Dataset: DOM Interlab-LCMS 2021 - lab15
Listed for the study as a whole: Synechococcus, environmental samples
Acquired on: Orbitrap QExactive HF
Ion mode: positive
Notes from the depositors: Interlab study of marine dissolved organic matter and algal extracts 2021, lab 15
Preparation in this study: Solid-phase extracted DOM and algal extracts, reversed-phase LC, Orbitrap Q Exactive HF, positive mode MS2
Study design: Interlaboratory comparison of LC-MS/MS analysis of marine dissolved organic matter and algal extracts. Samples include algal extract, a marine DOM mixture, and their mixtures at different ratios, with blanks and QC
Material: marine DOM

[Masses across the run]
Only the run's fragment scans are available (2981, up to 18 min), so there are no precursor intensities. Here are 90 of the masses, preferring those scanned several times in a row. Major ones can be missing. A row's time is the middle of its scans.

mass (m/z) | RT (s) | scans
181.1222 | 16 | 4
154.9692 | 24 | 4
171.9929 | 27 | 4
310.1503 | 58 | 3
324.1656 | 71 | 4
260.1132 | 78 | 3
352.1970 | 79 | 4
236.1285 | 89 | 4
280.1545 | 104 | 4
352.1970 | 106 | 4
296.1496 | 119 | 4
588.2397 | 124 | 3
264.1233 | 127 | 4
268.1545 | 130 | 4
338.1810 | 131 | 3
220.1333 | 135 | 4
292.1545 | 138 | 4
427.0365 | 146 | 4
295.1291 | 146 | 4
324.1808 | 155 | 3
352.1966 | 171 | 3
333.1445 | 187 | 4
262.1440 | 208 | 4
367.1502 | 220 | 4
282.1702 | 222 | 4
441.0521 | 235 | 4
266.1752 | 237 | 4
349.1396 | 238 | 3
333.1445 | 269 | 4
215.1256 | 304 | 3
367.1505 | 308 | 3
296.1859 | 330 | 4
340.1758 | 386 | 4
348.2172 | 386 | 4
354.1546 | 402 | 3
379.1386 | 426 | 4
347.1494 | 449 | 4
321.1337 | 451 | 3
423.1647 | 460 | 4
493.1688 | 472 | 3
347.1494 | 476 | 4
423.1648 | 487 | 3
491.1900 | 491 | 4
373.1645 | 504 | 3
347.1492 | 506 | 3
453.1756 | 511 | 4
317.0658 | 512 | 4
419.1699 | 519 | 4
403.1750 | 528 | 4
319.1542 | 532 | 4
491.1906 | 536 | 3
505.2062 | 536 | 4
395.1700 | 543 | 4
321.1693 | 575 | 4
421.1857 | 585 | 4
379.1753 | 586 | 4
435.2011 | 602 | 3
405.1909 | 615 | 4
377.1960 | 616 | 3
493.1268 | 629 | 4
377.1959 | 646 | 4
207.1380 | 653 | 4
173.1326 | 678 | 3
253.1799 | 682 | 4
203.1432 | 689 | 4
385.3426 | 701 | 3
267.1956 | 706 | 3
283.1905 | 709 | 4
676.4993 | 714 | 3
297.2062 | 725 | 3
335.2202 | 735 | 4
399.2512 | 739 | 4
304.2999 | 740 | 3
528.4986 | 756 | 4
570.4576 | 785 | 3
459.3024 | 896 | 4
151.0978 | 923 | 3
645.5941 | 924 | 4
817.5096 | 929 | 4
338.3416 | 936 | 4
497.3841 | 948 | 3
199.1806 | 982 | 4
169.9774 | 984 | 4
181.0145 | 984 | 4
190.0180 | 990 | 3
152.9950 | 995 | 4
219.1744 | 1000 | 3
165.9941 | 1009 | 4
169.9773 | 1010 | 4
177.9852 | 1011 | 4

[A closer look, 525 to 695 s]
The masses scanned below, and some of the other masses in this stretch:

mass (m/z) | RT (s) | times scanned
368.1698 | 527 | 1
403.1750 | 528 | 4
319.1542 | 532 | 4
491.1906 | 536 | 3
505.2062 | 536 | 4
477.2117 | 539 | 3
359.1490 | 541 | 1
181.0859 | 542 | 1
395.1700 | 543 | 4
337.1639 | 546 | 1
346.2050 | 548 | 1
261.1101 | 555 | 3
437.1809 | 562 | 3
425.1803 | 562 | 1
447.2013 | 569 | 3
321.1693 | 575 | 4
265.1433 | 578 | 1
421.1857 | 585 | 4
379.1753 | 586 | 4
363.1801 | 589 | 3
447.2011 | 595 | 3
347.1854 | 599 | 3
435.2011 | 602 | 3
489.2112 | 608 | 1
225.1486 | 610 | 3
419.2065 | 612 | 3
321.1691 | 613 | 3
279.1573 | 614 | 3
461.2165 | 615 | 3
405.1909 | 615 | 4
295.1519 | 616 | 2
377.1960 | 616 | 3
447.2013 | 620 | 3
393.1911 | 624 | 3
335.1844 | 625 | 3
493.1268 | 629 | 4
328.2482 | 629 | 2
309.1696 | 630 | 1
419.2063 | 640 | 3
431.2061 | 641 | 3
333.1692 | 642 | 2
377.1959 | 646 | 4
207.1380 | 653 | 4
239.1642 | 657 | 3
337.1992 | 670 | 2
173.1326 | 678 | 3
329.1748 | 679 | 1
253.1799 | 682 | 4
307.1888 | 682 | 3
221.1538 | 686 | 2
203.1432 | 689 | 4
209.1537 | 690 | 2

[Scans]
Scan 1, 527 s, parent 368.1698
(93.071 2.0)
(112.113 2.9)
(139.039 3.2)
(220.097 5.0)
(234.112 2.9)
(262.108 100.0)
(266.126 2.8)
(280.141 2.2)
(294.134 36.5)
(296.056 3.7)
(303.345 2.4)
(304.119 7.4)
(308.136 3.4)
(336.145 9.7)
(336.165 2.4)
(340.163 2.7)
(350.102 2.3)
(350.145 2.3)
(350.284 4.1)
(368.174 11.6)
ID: Ion formula C18H26NO7+; adduct and structure open.
Annotated peaks: 220.097 C12H14NO3+ | 262.108 C14H16NO4+ | 294.134 C15H20NO5+ | 304.119 C16H18NO5+ | 336.145 C17H22NO6+ | 368.174 C18H26NO7+ (precursor)

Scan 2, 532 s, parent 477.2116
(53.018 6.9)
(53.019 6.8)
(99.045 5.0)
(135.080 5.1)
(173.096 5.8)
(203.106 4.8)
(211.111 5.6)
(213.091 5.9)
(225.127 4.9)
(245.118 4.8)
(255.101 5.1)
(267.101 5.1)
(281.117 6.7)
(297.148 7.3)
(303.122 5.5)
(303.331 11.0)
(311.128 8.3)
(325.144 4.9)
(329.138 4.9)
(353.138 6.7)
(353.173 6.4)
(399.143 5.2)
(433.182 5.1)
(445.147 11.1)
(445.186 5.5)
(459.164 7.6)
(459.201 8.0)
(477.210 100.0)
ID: Tentative composition C25H33O9+.

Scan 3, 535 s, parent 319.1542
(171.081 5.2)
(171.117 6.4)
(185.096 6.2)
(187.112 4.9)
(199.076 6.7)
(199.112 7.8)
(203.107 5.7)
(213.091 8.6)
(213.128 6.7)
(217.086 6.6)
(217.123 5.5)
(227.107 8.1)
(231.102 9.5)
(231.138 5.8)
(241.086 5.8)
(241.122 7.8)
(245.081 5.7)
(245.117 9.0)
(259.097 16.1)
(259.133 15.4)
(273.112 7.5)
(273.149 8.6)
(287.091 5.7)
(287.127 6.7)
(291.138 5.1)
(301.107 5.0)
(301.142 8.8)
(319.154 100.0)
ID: Ion formula C18H23O5+; adduct and structure open.
Annotated peaks: 171.081 C12H11O+ | 171.117 C13H15+ | 185.096 C13H13O+ | 187.112 C13H15O+ | 199.076 C13H11O2+ | 199.112 C14H15O+ | 203.107 C13H15O2+ | 213.091 C14H13O2+ | 213.128 C15H17O+ | 217.086 C13H13O3+ | 217.123 C14H17O2+ | 227.107 C15H15O2+ | 231.102 C14H15O3+ | 231.138 C15H19O2+ | 241.086 C15H13O3+ | 241.122 C16H17O2+ | 245.081 C14H13O4+ | 245.117 C15H17O3+ | 259.097 C15H15O4+ | 259.133 C16H19O3+ | 273.112 C16H17O4+ | 273.149 C17H21O3+ | 319.154 C18H23O5+ (precursor)

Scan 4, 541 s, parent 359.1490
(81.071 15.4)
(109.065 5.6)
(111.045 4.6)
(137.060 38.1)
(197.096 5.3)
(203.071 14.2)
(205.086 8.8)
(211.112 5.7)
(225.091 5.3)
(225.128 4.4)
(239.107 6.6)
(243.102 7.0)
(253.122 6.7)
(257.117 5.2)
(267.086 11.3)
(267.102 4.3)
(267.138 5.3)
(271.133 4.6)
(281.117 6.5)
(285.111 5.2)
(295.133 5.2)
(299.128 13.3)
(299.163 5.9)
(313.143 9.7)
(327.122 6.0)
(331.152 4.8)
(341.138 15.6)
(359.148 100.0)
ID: Ion formula C20H23O6+; adduct and structure open.
Annotated peaks: 81.071 C6H9+ | 109.065 C7H9O+ | 111.045 C6H7O2+ | 137.060 C8H9O2+ | 197.096 C14H13O+ | 203.071 C12H11O3+ | 205.086 C12H13O3+ | 211.112 C15H15O+ | 225.091 C15H13O2+ | 225.128 C16H17O+ | 239.107 C16H15O2+ | 243.102 C15H15O3+ | 253.122 C17H17O2+ | 267.086 C13H15O6+ | 267.102 C17H15O3+ | 267.138 C18H19O2+ | 271.133 C17H19O3+ | 281.117 C18H17O3+ | 295.133 C19H19O3+ | 299.128 C18H19O4+ | 359.148 C20H23O6+ (precursor)

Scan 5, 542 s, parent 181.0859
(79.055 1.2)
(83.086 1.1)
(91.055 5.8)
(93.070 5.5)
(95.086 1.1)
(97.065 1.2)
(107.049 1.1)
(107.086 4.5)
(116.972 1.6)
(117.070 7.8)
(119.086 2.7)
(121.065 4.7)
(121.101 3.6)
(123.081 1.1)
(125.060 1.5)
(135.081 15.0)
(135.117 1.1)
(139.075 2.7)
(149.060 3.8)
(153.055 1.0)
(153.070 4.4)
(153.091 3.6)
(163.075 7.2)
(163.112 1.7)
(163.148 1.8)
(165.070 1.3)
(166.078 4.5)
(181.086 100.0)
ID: Ion formula C10H13O3+; adduct and structure open.
Annotated peaks: 79.055 C6H7+ | 83.086 C6H11+ | 91.055 C7H7+ | 93.070 C7H9+ | 95.086 C7H11+ | 97.065 C6H9O+ | 107.049 C7H7O+ | 107.086 C8H11+ | 117.070 C9H9+ | 119.086 C9H11+ | 121.065 C8H9O+ | 123.081 C8H11O+ | 125.060 C7H9O2+ | 135.081 C9H11O+ | 139.075 C8H11O2+ | 149.060 C9H9O2+ | 153.055 C8H9O3+ | 153.091 C9H13O2+ | 163.075 C10H11O2+ | 181.086 C10H13O3+ (precursor)

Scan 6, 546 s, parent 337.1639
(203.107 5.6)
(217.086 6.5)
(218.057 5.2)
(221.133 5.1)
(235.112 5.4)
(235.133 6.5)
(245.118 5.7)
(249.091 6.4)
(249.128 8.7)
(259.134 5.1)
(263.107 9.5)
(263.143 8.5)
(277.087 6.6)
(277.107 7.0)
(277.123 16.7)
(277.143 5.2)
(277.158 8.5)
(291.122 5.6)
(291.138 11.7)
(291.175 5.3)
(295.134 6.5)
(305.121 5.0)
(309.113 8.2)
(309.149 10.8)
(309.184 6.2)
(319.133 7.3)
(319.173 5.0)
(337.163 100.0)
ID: Losses from the precursor: C2H6O to 291.122, C2H4O2 to 277.143.

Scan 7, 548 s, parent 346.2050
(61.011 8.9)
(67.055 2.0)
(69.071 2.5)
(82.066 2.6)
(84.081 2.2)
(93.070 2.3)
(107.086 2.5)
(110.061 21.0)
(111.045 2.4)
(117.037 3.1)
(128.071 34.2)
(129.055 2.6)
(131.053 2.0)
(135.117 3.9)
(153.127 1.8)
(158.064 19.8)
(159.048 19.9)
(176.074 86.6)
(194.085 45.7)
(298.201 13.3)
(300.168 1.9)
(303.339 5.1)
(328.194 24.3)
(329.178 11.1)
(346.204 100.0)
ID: Tentative composition C17H32NO4S+.
Annotated peaks: 61.011 C2H5S+ | 110.061 C6H8NO+ | 128.071 C6H10NO2+ | 135.117 C10H15+ | 158.064 C7H12NOS+ | 159.048 C7H11O2S+ | 176.074 C7H14NO2S+ | 194.085 C7H16NO3S+ | 298.201 C16H28NO4+ | 328.194 C17H30NO3S+ | 329.178 C17H29O4S+ | 346.204 C17H32NO4S+ (precursor)

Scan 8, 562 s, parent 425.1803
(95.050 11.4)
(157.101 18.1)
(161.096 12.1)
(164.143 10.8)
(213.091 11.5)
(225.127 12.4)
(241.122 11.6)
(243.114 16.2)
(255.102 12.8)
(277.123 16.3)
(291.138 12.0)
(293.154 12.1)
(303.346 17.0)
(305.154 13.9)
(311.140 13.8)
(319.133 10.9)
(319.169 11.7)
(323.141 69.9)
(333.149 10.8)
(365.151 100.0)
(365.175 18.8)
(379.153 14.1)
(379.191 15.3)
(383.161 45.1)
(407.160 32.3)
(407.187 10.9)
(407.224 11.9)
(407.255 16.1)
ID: Tentative composition C21H29O9+. Another ion of the same compound would help confirm this. Much of the strong signal is not assigned to this ion.

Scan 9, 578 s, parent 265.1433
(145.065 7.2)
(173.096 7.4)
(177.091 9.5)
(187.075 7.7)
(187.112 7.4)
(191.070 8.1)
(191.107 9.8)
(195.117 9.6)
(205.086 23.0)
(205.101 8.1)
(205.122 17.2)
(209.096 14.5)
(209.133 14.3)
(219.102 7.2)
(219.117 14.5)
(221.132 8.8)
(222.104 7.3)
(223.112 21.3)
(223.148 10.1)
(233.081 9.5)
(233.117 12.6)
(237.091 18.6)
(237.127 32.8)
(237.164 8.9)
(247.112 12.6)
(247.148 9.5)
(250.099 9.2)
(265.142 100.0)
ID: Tentative composition C15H21O4+.

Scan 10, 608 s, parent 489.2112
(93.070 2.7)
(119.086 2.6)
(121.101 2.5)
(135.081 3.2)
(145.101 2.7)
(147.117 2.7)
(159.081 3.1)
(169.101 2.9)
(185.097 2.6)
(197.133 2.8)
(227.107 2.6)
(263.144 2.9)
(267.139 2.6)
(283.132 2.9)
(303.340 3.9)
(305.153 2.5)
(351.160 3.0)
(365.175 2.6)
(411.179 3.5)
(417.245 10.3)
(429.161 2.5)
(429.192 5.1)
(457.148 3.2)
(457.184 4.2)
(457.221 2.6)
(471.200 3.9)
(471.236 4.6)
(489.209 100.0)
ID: Losses from the precursor: C2H4O2 to 429.192. Small ions: 169.101 C13H13+, 147.117 C11H15+, 145.101 C11H13+, 121.101 C9H13+, 119.086 C9H11+, 93.070 C7H9+.

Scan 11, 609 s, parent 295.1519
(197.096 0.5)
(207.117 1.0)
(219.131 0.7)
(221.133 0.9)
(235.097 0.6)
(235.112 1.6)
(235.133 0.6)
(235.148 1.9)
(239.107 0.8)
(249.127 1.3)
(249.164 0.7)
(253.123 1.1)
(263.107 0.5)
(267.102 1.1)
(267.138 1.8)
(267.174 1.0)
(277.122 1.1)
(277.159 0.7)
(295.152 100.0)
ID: Likely calcium adduct ion: CaC14H27N2S+.

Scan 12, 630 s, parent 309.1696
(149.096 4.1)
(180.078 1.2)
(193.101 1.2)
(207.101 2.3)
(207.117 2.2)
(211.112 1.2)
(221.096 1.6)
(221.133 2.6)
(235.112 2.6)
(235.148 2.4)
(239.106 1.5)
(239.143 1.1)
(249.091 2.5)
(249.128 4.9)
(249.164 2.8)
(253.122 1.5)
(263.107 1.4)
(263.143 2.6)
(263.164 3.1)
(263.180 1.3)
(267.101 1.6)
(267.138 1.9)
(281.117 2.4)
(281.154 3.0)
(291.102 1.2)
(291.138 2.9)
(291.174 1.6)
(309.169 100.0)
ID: Likely calcium adduct ion: CaC15H29N2S+.

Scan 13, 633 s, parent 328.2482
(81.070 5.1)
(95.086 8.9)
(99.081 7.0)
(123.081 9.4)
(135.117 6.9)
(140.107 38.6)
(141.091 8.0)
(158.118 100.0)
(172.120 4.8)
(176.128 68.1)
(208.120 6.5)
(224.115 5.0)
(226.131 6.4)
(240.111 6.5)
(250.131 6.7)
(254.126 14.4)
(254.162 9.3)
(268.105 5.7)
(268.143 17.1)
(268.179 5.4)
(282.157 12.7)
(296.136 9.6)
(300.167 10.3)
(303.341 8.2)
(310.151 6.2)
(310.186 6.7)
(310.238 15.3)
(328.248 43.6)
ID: Likely formula C18H33NO4 ([M+H]+, ion C18H34NO4+).
Annotated peaks: 81.070 C6H9+ | 95.086 C7H11+ | 99.081 C6H11O+ | 123.081 C8H11O+ | 135.117 C10H15+ | 140.107 C8H14NO+ | 141.091 C8H13O2+ | 158.118 C8H16NO2+ | 176.128 C8H18NO3+ | 310.238 C18H32NO3+ | 328.248 C18H34NO4+ (precursor)

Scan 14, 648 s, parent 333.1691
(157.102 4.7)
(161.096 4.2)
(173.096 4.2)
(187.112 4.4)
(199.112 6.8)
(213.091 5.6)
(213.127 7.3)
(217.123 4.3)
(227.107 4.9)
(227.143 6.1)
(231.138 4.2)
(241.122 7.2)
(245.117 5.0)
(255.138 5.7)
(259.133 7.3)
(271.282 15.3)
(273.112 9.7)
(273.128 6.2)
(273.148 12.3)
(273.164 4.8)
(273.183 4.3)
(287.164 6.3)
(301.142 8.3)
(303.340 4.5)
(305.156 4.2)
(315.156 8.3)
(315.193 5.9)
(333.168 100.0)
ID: Losses from the precursor: CH2O2 to 287.164, C2H4O2 to 273.148, C6H10O4 to 187.112. Small ions: 157.102 C12H13+.

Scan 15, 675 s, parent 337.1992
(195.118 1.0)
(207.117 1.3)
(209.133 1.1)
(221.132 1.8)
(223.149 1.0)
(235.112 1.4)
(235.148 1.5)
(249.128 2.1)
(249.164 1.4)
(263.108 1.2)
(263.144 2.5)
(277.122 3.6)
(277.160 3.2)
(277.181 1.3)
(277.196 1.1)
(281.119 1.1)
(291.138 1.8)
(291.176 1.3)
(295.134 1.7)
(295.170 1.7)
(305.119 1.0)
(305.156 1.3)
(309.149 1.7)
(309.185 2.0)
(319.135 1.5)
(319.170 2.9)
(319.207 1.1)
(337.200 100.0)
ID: Likely calcium adduct ion: CaC17H33N2S+.

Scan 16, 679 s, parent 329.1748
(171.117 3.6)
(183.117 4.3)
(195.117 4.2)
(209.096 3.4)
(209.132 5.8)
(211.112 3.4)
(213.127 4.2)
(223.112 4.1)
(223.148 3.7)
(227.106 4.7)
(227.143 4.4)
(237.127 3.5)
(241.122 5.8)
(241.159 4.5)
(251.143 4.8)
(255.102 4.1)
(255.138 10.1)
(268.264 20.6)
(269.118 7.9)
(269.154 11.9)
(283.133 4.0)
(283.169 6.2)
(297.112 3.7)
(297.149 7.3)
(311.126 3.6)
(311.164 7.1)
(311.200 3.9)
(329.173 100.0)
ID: Losses from the precursor: CH4O to 297.149, C2H6O to 283.133, C2H4O2 to 269.154, C6H10O4 to 183.117. Small ions: 171.117 C13H15+.

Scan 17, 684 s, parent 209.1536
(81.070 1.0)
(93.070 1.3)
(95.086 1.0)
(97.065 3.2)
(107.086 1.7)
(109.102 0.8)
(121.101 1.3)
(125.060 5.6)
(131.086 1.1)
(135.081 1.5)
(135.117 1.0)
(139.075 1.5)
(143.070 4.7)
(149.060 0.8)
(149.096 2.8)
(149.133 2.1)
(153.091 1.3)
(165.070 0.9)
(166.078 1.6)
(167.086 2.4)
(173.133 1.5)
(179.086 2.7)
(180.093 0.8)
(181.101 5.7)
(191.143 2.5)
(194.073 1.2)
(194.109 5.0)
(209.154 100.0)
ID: Ion formula C13H21O2+; adduct and structure open.
Annotated peaks: 81.070 C6H9+ | 93.070 C7H9+ | 95.086 C7H11+ | 97.065 C6H9O+ | 107.086 C8H11+ | 109.102 C8H13+ | 121.101 C9H13+ | 125.060 C7H9O2+ | 131.086 C10H11+ | 135.081 C9H11O+ | 135.117 C10H15+ | 139.075 C8H11O2+ | 149.096 C10H13O+ | 149.133 C11H17+ | 153.091 C9H13O2+ | 173.133 C13H17+ | 191.143 C13H19O+ | 209.154 C13H21O2+ (precursor)

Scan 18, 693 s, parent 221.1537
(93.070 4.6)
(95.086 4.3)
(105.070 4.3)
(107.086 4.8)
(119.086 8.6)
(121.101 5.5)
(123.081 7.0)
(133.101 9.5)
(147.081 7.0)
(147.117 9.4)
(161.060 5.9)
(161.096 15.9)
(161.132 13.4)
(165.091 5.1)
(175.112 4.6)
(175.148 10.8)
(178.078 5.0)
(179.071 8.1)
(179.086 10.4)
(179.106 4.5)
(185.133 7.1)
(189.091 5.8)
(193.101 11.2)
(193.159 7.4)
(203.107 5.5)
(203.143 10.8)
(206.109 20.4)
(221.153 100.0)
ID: Ion formula C14H21O2+; adduct and structure open.
Annotated peaks: 93.070 C7H9+ | 95.086 C7H11+ | 105.070 C8H9+ | 107.086 C8H11+ | 119.086 C9H11+ | 121.101 C9H13+ | 123.081 C8H11O+ | 133.101 C10H13+ | 147.081 C10H11O+ | 147.117 C11H15+ | 161.096 C11H13O+ | 161.132 C12H17+ | 165.091 C10H13O2+ | 175.112 C12H15O+ | 175.148 C13H19+ | 179.106 C11H15O2+ | 185.133 C14H17+ | 193.159 C13H21O+ | 203.143 C14H19O+ | 221.153 C14H21O2+ (precursor)

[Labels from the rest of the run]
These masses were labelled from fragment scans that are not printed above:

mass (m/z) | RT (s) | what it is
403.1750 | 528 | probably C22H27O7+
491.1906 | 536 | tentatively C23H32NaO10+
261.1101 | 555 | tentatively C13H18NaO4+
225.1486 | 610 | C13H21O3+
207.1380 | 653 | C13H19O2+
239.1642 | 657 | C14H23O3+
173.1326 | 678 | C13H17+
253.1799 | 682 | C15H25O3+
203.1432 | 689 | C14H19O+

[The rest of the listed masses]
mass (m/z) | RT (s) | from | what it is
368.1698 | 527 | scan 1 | C18H26NO7+
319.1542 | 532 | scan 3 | C18H23O5+
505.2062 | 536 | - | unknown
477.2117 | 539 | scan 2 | tentatively C25H33O9+
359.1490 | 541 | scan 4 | C20H23O6+
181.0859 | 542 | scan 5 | C10H13O3+
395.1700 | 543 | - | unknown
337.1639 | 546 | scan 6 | unknown
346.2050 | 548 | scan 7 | tentatively C17H32NO4S+
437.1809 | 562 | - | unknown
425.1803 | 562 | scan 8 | tentatively C21H29O9+ (the spectrum may be mixed)
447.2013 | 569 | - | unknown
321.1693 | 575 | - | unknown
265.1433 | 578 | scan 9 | tentatively C15H21O4+
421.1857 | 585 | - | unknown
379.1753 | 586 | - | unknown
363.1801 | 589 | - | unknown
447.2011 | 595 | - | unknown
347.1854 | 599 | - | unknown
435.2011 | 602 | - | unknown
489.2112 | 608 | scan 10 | unknown
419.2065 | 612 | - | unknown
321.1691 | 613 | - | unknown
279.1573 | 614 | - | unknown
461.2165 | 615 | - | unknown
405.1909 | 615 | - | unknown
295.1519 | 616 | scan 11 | probably a calcium adduct ion
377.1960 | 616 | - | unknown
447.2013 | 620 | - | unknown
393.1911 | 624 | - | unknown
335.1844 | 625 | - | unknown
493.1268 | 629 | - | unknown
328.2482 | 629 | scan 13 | probably C18H33NO4 [M+H]+
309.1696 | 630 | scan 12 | probably a calcium adduct ion
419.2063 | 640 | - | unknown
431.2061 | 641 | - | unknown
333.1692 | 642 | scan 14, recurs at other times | unknown (perhaps background, or a peak's tail)
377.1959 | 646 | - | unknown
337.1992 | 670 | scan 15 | probably a calcium adduct ion
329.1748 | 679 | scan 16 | unknown
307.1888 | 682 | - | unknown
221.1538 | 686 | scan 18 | C14H21O2+
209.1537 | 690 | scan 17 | C13H21O2+